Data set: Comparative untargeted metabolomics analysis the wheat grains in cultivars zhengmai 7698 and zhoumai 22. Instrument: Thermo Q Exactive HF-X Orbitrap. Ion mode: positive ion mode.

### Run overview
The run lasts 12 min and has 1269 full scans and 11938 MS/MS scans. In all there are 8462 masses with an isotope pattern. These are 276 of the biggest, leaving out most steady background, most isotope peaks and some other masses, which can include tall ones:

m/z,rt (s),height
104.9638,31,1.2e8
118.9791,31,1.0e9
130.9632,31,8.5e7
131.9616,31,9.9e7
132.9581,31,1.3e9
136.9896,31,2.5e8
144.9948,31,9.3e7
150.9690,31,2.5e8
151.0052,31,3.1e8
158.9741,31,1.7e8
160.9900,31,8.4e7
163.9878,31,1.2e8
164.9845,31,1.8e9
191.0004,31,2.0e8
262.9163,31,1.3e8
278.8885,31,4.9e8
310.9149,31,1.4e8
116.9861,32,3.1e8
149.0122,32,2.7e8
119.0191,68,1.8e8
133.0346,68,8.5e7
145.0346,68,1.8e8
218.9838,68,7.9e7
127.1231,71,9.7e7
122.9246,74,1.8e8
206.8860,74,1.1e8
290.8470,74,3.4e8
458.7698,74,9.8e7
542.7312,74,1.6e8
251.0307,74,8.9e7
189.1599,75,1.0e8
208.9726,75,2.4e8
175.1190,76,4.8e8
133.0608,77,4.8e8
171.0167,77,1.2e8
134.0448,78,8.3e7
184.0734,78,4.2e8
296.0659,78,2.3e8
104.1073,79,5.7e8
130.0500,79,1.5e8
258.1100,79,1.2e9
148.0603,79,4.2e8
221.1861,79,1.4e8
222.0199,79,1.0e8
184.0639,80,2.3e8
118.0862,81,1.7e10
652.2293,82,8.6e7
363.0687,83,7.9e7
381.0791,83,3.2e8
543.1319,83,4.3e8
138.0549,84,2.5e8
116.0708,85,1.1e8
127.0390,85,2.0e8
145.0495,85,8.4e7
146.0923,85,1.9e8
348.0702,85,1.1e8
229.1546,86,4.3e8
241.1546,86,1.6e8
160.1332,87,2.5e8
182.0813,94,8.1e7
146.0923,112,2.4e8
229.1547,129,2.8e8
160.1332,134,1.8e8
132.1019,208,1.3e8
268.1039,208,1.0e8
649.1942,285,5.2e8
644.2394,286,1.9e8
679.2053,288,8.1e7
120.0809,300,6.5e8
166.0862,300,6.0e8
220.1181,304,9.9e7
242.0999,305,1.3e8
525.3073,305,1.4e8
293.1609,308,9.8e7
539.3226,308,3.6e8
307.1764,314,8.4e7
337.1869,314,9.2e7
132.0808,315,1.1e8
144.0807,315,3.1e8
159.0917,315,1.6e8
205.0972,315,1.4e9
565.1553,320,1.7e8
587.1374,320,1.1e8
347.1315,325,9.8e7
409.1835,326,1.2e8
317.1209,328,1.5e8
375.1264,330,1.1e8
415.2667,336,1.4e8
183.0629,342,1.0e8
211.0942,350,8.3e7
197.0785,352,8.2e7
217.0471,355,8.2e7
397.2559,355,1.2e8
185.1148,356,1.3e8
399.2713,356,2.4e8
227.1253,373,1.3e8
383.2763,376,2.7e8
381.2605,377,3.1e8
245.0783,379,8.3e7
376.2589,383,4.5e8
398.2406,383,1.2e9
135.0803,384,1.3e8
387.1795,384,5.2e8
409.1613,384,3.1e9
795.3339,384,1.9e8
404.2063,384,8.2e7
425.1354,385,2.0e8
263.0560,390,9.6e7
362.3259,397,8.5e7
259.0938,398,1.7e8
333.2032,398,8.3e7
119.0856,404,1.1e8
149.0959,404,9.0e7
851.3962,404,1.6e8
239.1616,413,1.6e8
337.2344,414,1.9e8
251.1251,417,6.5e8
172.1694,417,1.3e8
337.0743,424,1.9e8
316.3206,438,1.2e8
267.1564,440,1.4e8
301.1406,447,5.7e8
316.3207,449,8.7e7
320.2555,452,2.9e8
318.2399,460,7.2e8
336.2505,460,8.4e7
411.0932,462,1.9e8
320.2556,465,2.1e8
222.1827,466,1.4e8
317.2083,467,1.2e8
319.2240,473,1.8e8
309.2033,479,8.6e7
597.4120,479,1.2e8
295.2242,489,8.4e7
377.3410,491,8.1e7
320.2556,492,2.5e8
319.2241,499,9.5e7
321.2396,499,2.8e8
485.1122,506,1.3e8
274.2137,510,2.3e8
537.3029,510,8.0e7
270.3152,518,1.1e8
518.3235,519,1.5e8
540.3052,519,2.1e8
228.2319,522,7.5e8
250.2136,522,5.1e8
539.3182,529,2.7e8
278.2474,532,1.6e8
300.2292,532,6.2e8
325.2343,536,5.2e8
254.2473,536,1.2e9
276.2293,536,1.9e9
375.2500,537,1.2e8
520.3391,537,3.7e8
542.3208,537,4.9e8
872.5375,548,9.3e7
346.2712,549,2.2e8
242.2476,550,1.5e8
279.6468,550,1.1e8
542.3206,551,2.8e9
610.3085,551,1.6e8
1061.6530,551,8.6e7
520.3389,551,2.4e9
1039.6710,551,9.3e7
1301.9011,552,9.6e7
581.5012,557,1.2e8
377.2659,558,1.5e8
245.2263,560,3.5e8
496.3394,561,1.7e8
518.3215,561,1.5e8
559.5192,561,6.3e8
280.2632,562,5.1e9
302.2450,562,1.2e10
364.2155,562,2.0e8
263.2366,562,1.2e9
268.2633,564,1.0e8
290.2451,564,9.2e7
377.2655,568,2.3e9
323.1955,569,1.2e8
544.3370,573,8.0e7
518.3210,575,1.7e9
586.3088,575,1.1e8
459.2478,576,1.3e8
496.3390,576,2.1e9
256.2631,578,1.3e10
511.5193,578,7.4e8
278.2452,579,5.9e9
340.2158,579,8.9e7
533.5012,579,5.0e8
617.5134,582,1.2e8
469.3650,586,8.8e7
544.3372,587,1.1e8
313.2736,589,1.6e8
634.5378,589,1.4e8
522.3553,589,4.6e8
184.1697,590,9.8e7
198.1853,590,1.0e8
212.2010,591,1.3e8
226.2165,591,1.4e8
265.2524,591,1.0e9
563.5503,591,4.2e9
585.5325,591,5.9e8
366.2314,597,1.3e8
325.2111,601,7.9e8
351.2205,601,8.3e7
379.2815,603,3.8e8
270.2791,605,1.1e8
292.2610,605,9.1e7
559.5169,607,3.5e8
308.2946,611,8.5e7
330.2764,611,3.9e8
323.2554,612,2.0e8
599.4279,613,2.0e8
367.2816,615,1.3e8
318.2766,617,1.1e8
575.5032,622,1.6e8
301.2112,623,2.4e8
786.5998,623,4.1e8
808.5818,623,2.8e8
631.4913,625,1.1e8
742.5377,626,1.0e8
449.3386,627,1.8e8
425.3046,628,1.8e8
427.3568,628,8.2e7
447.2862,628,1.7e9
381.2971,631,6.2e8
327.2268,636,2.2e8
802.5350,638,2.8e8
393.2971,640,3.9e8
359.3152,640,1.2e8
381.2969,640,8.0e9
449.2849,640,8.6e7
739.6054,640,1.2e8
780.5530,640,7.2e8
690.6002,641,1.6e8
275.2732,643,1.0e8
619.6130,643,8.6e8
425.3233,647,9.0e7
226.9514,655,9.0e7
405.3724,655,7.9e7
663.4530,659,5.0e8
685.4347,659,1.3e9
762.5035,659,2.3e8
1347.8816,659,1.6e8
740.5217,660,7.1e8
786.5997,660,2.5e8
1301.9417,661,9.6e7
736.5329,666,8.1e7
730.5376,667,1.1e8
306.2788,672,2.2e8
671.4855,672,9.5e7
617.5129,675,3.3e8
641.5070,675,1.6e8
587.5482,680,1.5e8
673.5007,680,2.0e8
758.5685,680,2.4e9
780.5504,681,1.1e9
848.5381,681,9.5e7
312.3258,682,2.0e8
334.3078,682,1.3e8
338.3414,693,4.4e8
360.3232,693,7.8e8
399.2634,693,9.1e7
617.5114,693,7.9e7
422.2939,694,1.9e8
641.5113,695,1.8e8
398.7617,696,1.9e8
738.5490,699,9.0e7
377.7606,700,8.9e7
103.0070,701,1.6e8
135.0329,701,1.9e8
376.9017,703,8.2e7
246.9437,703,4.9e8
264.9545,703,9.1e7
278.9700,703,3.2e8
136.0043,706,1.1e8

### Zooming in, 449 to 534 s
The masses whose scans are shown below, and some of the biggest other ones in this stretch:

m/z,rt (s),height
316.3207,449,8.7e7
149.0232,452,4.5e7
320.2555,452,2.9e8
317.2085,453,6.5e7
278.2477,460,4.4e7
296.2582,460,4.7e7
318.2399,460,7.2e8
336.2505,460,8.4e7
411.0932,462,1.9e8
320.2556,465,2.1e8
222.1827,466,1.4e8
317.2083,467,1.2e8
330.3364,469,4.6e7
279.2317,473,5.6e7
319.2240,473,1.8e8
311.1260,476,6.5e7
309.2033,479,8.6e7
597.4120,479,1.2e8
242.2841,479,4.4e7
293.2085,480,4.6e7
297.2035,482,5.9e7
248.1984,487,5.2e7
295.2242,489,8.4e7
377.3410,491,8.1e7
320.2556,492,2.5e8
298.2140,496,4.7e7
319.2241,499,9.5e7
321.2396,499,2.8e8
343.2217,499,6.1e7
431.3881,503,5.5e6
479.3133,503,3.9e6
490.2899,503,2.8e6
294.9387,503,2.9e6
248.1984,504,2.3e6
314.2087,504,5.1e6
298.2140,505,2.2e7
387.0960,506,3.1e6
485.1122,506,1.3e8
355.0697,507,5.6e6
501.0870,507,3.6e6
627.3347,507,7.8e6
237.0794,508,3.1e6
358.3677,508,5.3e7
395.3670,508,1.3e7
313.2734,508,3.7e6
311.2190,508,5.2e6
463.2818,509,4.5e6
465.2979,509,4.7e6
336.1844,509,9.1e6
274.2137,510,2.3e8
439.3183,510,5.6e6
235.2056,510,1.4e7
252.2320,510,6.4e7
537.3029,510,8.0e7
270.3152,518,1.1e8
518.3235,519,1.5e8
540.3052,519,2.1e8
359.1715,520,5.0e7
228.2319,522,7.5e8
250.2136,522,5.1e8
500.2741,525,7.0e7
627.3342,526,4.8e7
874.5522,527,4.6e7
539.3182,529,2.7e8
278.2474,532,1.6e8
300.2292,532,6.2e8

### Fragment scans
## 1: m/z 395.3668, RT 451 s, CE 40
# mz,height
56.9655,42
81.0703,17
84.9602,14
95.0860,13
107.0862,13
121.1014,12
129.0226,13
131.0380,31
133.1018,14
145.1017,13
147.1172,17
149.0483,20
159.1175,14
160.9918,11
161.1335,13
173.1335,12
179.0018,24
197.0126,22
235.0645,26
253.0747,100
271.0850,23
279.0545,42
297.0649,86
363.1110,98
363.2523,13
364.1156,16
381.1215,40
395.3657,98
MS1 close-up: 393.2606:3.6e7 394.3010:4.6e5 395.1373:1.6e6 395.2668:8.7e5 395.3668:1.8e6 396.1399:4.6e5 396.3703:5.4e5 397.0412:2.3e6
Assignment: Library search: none. No confident formula. Fragments with one fitting formula: 173.1335 C13H17+, 161.1335 C12H17+, 159.1175 C12H15+, 147.1172 C11H15+, 145.1017 C11H13+, 133.1018 C10H13+, 121.1014 C9H13+, 107.0862 C8H11+, 95.0860 C7H11+, 81.0703 C6H9+. The spectrum may be mixed.

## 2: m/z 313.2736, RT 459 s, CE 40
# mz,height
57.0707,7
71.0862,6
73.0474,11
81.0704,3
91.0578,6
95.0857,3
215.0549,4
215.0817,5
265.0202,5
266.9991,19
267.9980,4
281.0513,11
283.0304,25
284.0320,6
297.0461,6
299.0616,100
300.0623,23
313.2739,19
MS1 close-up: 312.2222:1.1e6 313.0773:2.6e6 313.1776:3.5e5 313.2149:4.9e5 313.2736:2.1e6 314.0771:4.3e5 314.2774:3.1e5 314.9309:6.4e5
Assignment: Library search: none. No confident formula. Fragments with one fitting formula: 71.0862 C5H11+, 57.0707 C4H9+. The spectrum may be mixed.

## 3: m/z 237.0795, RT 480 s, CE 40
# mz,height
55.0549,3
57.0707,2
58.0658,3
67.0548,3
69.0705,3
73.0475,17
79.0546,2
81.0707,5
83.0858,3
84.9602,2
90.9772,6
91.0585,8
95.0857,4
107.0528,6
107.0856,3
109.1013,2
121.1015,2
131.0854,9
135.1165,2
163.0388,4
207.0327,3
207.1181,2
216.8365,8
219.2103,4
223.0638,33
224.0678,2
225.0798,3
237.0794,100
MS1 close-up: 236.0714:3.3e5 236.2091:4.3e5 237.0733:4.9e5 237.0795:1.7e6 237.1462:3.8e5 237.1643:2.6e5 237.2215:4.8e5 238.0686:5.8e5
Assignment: Reads as siloxane background ion. The spectrum may be mixed.

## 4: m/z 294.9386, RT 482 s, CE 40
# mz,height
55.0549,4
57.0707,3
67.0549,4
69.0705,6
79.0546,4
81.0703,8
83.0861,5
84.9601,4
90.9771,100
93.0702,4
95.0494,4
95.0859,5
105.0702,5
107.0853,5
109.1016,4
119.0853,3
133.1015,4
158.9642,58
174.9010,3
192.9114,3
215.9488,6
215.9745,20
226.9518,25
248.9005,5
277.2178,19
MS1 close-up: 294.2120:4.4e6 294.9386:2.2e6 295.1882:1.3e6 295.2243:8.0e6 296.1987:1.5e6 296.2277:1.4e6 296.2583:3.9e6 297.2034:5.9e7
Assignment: Reads as salt cluster ion. The spectrum may be mixed.

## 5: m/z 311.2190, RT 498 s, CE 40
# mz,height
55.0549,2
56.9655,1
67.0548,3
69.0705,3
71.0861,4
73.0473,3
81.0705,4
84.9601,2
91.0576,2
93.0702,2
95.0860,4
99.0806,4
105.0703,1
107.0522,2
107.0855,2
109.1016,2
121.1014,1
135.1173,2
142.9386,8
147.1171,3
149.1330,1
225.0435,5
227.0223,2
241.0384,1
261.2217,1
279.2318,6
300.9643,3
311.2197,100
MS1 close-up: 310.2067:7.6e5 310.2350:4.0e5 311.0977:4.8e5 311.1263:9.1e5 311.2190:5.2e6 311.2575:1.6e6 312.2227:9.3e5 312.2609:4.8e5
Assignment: Ion formula probably C16H32NaO4+.
Fragment ions: 55.0549 C4H7+; 67.0548 C5H7+; 69.0705 C5H9+; 71.0861 C5H11+; 81.0705 C6H9+; 93.0702 C7H9+; 95.0860 C7H11+; 99.0806 C6H11O+; 105.0703 C8H9+; 107.0855 C8H11+; 109.1016 C8H13+; 121.1014 C9H13+; 135.1173 C10H15+; 147.1171 C11H15+; 149.1330 C11H17+; 311.2197 C16H32NaO4+ precursor

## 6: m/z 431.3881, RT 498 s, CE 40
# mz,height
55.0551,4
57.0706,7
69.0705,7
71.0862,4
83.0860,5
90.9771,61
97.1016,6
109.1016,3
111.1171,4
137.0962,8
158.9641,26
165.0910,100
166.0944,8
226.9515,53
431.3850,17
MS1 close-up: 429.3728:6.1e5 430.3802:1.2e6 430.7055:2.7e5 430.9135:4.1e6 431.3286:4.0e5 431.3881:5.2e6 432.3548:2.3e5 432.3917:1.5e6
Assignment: Likely alpha-Tocopherol, Cc1c(C)c2c(c(C)c1O)CCC(C)(CCCC(C)CCCC(C)CCCC(C)C)O2 or a close isomer (C29H50O2, [M+H]+). Some main peaks are unassigned, so the spectrum may be mixed.

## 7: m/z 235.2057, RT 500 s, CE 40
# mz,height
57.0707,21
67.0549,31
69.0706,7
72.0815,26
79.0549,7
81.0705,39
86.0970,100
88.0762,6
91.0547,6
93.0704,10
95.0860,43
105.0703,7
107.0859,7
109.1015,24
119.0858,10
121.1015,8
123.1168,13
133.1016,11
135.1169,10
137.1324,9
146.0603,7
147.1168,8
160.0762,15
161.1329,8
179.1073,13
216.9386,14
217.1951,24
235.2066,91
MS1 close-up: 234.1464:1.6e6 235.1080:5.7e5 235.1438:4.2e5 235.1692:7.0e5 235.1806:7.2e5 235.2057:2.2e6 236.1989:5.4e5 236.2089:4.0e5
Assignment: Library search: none. No confident formula. Fragments with one fitting formula: 161.1329 C12H17+, 147.1168 C11H15+, 137.1324 C10H17+, 135.1169 C10H15+, 133.1016 C10H13+, 123.1168 C9H15+, 121.1015 C9H13+, 119.0858 C9H11+, 109.1015 C8H13+, 107.0859 C8H11+, 105.0703 C8H9+, 95.0860 C7H11+, 93.0704 C7H9+, 91.0547 C7H7+, 81.0705 C6H9+, 79.0549 C6H7+, 69.0706 C5H9+, 67.0549 C5H7+, 57.0707 C4H9+. The spectrum may be mixed.

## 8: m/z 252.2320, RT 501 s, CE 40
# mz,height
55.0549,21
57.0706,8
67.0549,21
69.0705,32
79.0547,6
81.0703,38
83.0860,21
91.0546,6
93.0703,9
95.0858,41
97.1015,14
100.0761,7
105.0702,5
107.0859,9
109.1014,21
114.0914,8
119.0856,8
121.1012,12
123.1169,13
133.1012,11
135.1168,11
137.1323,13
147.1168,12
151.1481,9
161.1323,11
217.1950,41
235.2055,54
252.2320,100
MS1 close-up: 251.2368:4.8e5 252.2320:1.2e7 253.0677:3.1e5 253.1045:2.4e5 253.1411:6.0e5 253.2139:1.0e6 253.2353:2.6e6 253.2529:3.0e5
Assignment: Tentatively the lipid FA 16:2 amide (C16H29NO, [M+H]+).
Fragment ions: 55.0549 C4H7+; 57.0706 C4H9+; 67.0549 C5H7+; 69.0705 C5H9+; 79.0547 C6H7+; 81.0703 C6H9+; 83.0860 C6H11+; 91.0546 C7H7+; 93.0703 C7H9+; 95.0858 C7H11+; 97.1015 C7H13+; 100.0761 C5H10NO+; 105.0702 C8H9+; 107.0859 C8H11+; 109.1014 C8H13+; 114.0914 C6H12NO+; 119.0856 C9H11+; 121.1012 C9H13+; 123.1169 C9H15+; 133.1012 C10H13+; 135.1168 C10H15+; 137.1323 C10H17+; 151.1481 C11H19+; 217.1950 C16H25+; 235.2055 C16H27O+; 252.2320 C16H30NO+ precursor

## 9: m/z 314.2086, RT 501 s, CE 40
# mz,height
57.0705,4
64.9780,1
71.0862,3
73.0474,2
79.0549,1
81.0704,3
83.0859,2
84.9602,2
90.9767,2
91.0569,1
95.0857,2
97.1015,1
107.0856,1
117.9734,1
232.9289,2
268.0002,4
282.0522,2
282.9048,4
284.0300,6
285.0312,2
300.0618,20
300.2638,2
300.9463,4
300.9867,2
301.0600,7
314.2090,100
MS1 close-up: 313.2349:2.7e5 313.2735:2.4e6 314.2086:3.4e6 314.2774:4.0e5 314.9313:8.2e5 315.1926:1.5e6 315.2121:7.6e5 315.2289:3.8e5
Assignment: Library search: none. No confident formula. Fragments with one fitting formula: 107.0856 C8H11+, 97.1015 C7H13+, 95.0857 C7H11+, 83.0859 C6H11+, 81.0704 C6H9+, 79.0549 C6H7+, 71.0862 C5H11+, 57.0705 C4H9+.

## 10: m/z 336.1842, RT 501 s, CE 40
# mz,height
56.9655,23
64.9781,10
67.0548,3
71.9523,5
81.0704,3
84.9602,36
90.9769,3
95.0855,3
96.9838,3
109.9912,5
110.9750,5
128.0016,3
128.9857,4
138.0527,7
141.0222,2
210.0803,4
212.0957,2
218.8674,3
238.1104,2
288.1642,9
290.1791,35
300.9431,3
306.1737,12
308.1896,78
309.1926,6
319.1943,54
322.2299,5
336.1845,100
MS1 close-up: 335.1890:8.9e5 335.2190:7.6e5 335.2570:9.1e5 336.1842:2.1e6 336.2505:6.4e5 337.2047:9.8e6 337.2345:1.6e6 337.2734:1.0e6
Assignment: Probably not a sample metabolite as such: calcium adduct ion, CaC17H30NO3+.

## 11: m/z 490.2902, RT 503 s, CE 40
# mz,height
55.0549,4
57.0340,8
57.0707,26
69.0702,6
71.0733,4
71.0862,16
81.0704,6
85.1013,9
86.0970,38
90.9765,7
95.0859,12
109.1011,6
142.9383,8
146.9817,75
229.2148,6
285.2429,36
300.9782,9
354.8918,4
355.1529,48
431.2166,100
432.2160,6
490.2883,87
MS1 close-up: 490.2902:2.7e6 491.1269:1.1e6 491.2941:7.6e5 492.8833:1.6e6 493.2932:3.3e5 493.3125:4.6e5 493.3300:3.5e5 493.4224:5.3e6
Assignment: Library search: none. Formula candidates: C22H46NNaO7P+ 0.59. Top candidate: [M+Na]+ of C22H46NO7P. Under C22H46NNaO7P+: fragment formulas: 431.2166 C19H37NaO7P+, 285.2429 C17H33O3+, 146.9817 C2H5NaO4P+, 109.1011 C8H13+, 95.0859 C7H11+, 86.0970 C5H12N+, 85.1013 C6H13+, 81.0704 C6H9+, 71.0862 C5H11+, 69.0702 C5H9+, 57.0707 C4H9+, 57.0340 C3H5O+, 55.0549 C4H7+. Neutral losses: C3H9N to 431.2166.

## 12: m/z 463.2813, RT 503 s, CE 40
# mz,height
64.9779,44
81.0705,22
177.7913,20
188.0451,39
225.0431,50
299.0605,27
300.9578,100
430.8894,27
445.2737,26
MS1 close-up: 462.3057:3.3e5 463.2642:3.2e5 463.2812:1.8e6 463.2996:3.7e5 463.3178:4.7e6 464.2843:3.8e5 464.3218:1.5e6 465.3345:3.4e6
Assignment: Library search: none. No confident formula. Fragments with one fitting formula: 81.0705 C6H9+. The spectrum may be mixed.

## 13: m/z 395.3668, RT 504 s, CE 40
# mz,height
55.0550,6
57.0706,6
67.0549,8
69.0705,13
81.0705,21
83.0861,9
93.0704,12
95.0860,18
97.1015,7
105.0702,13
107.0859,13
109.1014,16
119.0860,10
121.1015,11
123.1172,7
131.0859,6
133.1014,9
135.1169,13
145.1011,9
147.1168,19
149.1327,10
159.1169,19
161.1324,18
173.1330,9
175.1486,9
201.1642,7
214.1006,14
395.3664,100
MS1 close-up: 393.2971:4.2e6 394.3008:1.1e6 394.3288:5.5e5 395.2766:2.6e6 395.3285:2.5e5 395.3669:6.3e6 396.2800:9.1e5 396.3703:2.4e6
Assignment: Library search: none. No confident formula. Fragments with one fitting formula: 173.1330 C13H17+, 161.1324 C12H17+, 159.1169 C12H15+, 149.1327 C11H17+, 147.1168 C11H15+, 145.1011 C11H13+, 135.1169 C10H15+, 133.1014 C10H13+, 131.0859 C10H11+, 123.1172 C9H15+, 121.1015 C9H13+, 119.0860 C9H11+, 109.1014 C8H13+, 107.0859 C8H11+, 105.0702 C8H9+, 97.1015 C7H13+, 95.0860 C7H11+, 93.0704 C7H9+, 83.0861 C6H11+, 81.0705 C6H9+, 69.0705 C5H9+, 67.0549 C5H7+, 57.0706 C4H9+, 55.0550 C4H7+.

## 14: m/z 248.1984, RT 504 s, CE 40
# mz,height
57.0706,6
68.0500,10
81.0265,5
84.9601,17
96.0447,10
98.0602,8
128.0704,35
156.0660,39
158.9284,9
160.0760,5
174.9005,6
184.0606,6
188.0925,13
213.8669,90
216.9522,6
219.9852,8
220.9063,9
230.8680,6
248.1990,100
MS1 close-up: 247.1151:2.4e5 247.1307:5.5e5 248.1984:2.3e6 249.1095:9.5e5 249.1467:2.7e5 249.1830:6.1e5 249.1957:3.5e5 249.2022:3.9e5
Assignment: Composition C14H27NNaO+; not identified further. This ion alone may not settle the call. Some main peaks are unassigned, so the spectrum may be mixed.

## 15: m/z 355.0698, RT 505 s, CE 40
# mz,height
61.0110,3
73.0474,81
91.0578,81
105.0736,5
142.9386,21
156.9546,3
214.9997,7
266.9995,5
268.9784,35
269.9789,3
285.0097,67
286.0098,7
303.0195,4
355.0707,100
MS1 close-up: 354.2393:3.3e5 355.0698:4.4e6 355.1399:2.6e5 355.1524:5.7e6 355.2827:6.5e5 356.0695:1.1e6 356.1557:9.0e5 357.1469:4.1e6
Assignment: Reads as siloxane background ion. The spectrum may be mixed.

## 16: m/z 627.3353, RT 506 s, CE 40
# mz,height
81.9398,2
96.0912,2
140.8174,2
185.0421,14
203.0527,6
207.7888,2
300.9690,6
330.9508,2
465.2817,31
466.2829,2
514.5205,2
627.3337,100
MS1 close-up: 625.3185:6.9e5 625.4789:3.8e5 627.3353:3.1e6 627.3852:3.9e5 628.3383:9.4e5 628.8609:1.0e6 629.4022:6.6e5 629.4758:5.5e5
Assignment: Ion formula probably C30H52NaO12+. This scan alone may not settle the call.
Candidates for C30H52O12 [M+Na]+, with the chance of each: 0.12 CCCCCC=CCC=CCCCCCCCC(=O)OCC1(OC2OC(CO)C(O)C(O)C2O)OC(CO)C(O)C1O; 0.08 CCCCCC=CCC=CCCCCCCCC(=O)OC1C(O)C(CO)OC1(CO)OC1OC(CO)C(O)C(O)C1O; 0.04 CCCCCCCCCCCCCCCCCC(=O)OCC(O)C1OC(=O)C(OC2OC(CO)C(O)C(O)C2O)=C1O; 0.04 CCCCCC=CCC=CCCCCCCCC(=O)OCC1OC(OC2(CO)OC(CO)C(O)C2O)C(O)C(O)C1O; 0.04 CCCCCC=CCC=CCCCCCCCC(=O)OCC1OC(CO)(OC2OC(CO)C(O)C(O)C2O)C(O)C1O; 0.68 none of these
Fragment ions: 185.0421 C6H10NaO5+; 203.0527 C6H12NaO6+; 465.2817 C24H42NaO7+; 627.3337 C30H52NaO12+ precursor

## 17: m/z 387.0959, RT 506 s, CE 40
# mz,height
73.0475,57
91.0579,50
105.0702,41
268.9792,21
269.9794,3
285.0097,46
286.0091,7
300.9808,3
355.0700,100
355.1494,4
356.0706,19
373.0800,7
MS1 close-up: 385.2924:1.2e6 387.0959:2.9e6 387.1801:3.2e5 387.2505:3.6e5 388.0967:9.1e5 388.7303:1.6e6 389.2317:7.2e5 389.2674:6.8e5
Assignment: Reads as siloxane background ion.

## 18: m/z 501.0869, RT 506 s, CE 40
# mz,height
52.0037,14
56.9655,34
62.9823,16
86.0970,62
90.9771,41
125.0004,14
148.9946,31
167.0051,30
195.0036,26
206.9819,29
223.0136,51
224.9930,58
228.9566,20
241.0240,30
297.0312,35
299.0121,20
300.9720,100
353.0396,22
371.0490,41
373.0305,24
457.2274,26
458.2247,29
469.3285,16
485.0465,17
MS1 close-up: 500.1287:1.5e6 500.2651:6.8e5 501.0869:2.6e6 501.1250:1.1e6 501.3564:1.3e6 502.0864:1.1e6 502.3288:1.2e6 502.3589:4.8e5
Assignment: Ion formula probably C23H21F3KN2O3S+. This ion alone may not settle the call. The spectrum may be mixed.
Fragment ions: 86.0970 C5H12N+; 125.0004 C4H6KO2+; 148.9946 C2H7FKN2S+; 373.0305 C20H14KO3S+

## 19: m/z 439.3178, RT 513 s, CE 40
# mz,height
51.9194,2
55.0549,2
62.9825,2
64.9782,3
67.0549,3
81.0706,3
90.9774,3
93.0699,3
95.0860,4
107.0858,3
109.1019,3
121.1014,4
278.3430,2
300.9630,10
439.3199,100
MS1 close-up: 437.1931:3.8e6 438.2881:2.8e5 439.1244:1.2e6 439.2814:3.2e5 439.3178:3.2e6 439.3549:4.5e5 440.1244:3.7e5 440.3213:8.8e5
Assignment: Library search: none. No confident formula. Fragments with one fitting formula: 121.1014 C9H13+, 109.1019 C8H13+, 107.0858 C8H11+, 95.0860 C7H11+, 93.0699 C7H9+, 81.0706 C6H9+, 67.0549 C5H7+, 55.0549 C4H7+.

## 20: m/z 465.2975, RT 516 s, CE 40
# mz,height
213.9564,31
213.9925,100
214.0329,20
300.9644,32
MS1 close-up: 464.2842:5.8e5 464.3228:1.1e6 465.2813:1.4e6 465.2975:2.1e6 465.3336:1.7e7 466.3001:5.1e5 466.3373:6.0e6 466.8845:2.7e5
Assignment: Composition C28H42NaO4+; not identified further. This ion alone may not settle the call. The spectrum may be mixed.

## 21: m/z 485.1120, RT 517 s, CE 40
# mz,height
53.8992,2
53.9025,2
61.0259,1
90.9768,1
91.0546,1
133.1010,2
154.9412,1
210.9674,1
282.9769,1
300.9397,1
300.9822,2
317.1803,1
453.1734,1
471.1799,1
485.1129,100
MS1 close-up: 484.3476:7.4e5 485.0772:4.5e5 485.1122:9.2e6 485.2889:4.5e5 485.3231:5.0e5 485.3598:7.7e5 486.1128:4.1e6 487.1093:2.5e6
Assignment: Ion formula probably C23H21F3N2NaO3S+. This ion alone may not settle the call.

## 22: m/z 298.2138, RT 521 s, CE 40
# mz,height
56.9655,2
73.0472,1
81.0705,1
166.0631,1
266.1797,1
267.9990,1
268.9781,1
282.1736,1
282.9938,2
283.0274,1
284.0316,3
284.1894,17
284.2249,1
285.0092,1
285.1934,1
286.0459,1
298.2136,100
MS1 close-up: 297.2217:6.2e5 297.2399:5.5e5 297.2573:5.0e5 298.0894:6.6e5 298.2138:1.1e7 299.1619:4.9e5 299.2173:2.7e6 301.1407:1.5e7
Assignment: Composition C18H29NNaO+; not identified further. This ion alone may not settle the call.

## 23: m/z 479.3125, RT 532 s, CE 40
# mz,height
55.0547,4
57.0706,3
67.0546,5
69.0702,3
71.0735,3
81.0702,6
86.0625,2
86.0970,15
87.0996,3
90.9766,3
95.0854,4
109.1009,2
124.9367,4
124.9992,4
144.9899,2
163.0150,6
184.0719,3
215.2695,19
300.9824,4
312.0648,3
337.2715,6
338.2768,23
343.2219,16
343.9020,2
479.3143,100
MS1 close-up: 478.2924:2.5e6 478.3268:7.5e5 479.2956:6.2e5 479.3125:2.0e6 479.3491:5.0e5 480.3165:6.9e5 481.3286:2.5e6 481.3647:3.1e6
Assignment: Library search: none. No confident formula. Fragments with one fitting formula: 109.1009 C8H13+, 95.0854 C7H11+, 86.0970 C5H12N+, 81.0702 C6H9+, 69.0702 C5H9+, 67.0546 C5H7+, 57.0706 C4H9+, 55.0547 C4H7+.

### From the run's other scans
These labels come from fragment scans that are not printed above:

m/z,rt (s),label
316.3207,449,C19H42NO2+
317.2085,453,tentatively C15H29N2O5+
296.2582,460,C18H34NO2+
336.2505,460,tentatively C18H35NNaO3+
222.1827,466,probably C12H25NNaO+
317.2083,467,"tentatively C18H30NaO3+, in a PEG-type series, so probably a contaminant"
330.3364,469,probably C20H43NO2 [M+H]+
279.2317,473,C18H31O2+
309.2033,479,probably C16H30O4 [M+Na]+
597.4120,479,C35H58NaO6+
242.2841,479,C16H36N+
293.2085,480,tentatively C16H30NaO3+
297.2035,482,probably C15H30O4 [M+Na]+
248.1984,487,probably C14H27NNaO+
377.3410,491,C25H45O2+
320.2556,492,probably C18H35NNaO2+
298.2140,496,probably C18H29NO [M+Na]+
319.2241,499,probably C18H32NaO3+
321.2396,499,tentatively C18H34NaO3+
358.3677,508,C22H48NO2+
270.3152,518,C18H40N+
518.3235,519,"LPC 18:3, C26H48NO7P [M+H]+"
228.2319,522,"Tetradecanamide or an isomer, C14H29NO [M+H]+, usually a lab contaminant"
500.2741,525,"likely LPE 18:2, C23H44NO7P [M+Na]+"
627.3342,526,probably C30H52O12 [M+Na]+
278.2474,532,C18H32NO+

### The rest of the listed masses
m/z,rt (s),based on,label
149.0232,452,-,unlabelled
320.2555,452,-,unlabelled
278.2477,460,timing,probably [M+H-H2O]+ of the molecule that gives 296.2582 (C18H33NO2)
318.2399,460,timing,probably [M+Na]+ of the molecule that gives 296.2582 (C18H33NO2)
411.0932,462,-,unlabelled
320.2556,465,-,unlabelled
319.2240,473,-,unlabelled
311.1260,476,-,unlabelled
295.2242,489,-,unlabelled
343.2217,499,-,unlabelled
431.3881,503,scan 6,"likely alpha-Tocopherol or an isomer, C29H50O2 [M+H]+ (the spectrum may be mixed)"
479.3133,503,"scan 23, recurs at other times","unlabelled (perhaps background, or a peak's tail)"
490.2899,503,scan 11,unlabelled
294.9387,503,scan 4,probably a salt cluster ion
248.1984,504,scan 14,probably C14H27NNaO+ (the spectrum may be mixed)
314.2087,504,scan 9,unlabelled
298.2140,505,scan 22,probably C18H29NNaO+
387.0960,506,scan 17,probably a siloxane background ion
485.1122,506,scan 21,tentatively C23H21F3N2NaO3S+
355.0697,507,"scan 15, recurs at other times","probably a siloxane background ion (perhaps background, or a peak's tail)"
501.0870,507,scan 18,tentatively C23H21F3KN2O3S+ (the spectrum may be mixed)
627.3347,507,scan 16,tentatively C30H52NaO12+
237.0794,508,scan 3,probably a siloxane background ion
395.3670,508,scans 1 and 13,unlabelled
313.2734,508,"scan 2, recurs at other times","unlabelled (perhaps background, or a peak's tail)"
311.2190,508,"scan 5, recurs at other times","tentatively C16H32NaO4+ (perhaps background, or a peak's tail)"
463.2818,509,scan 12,unlabelled
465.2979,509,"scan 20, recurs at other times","probably C28H42NaO4+ (the spectrum may be mixed) (perhaps background, or a peak's tail)"
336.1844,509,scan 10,probably a calcium adduct ion
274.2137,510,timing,probably [M+Na]+ of the molecule that gives 252.2320 (tentatively FA 16:2 amide)
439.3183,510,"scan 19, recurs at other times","unlabelled (perhaps background, or a peak's tail)"
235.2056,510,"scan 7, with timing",probably [M+H-NH3]+ of the molecule that gives 252.2320 (tentatively FA 16:2 amide)
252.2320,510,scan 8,"tentatively FA 16:2 amide, C16H29NO [M+H]+"
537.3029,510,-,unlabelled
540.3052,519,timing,probably [M+Na]+ of the molecule that gives 518.3235 (LPC 18:3)
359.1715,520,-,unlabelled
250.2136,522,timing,"probably [M+Na]+ of the molecule that gives 228.2319 (Tetradecanamide or an isomer), usually a lab contaminant"
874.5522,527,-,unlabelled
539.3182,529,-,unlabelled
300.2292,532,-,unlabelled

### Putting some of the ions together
- At 460 s, 3 masses probably come from one molecule, C18H33NO2: 296.2582 [M+H]+, 318.2399 [M+Na]+ and 278.2477 [M+H-H2O]+.
- At 510 s, 3 masses probably come from one molecule, tentatively FA 16:2 amide (C16H29NO): 252.2320 [M+H]+, 274.2137 [M+Na]+ and 235.2056 [M+H-NH3]+.
- At 519 s, 2 masses probably come from one molecule, LPC 18:3 (C26H48NO7P): 518.3235 [M+H]+ and 540.3052 [M+Na]+.
- At 522 s, 2 masses probably come from one molecule, Tetradecanamide or an isomer (C14H29NO), usually a lab contaminant: 228.2319 [M+H]+ and 250.2136 [M+Na]+.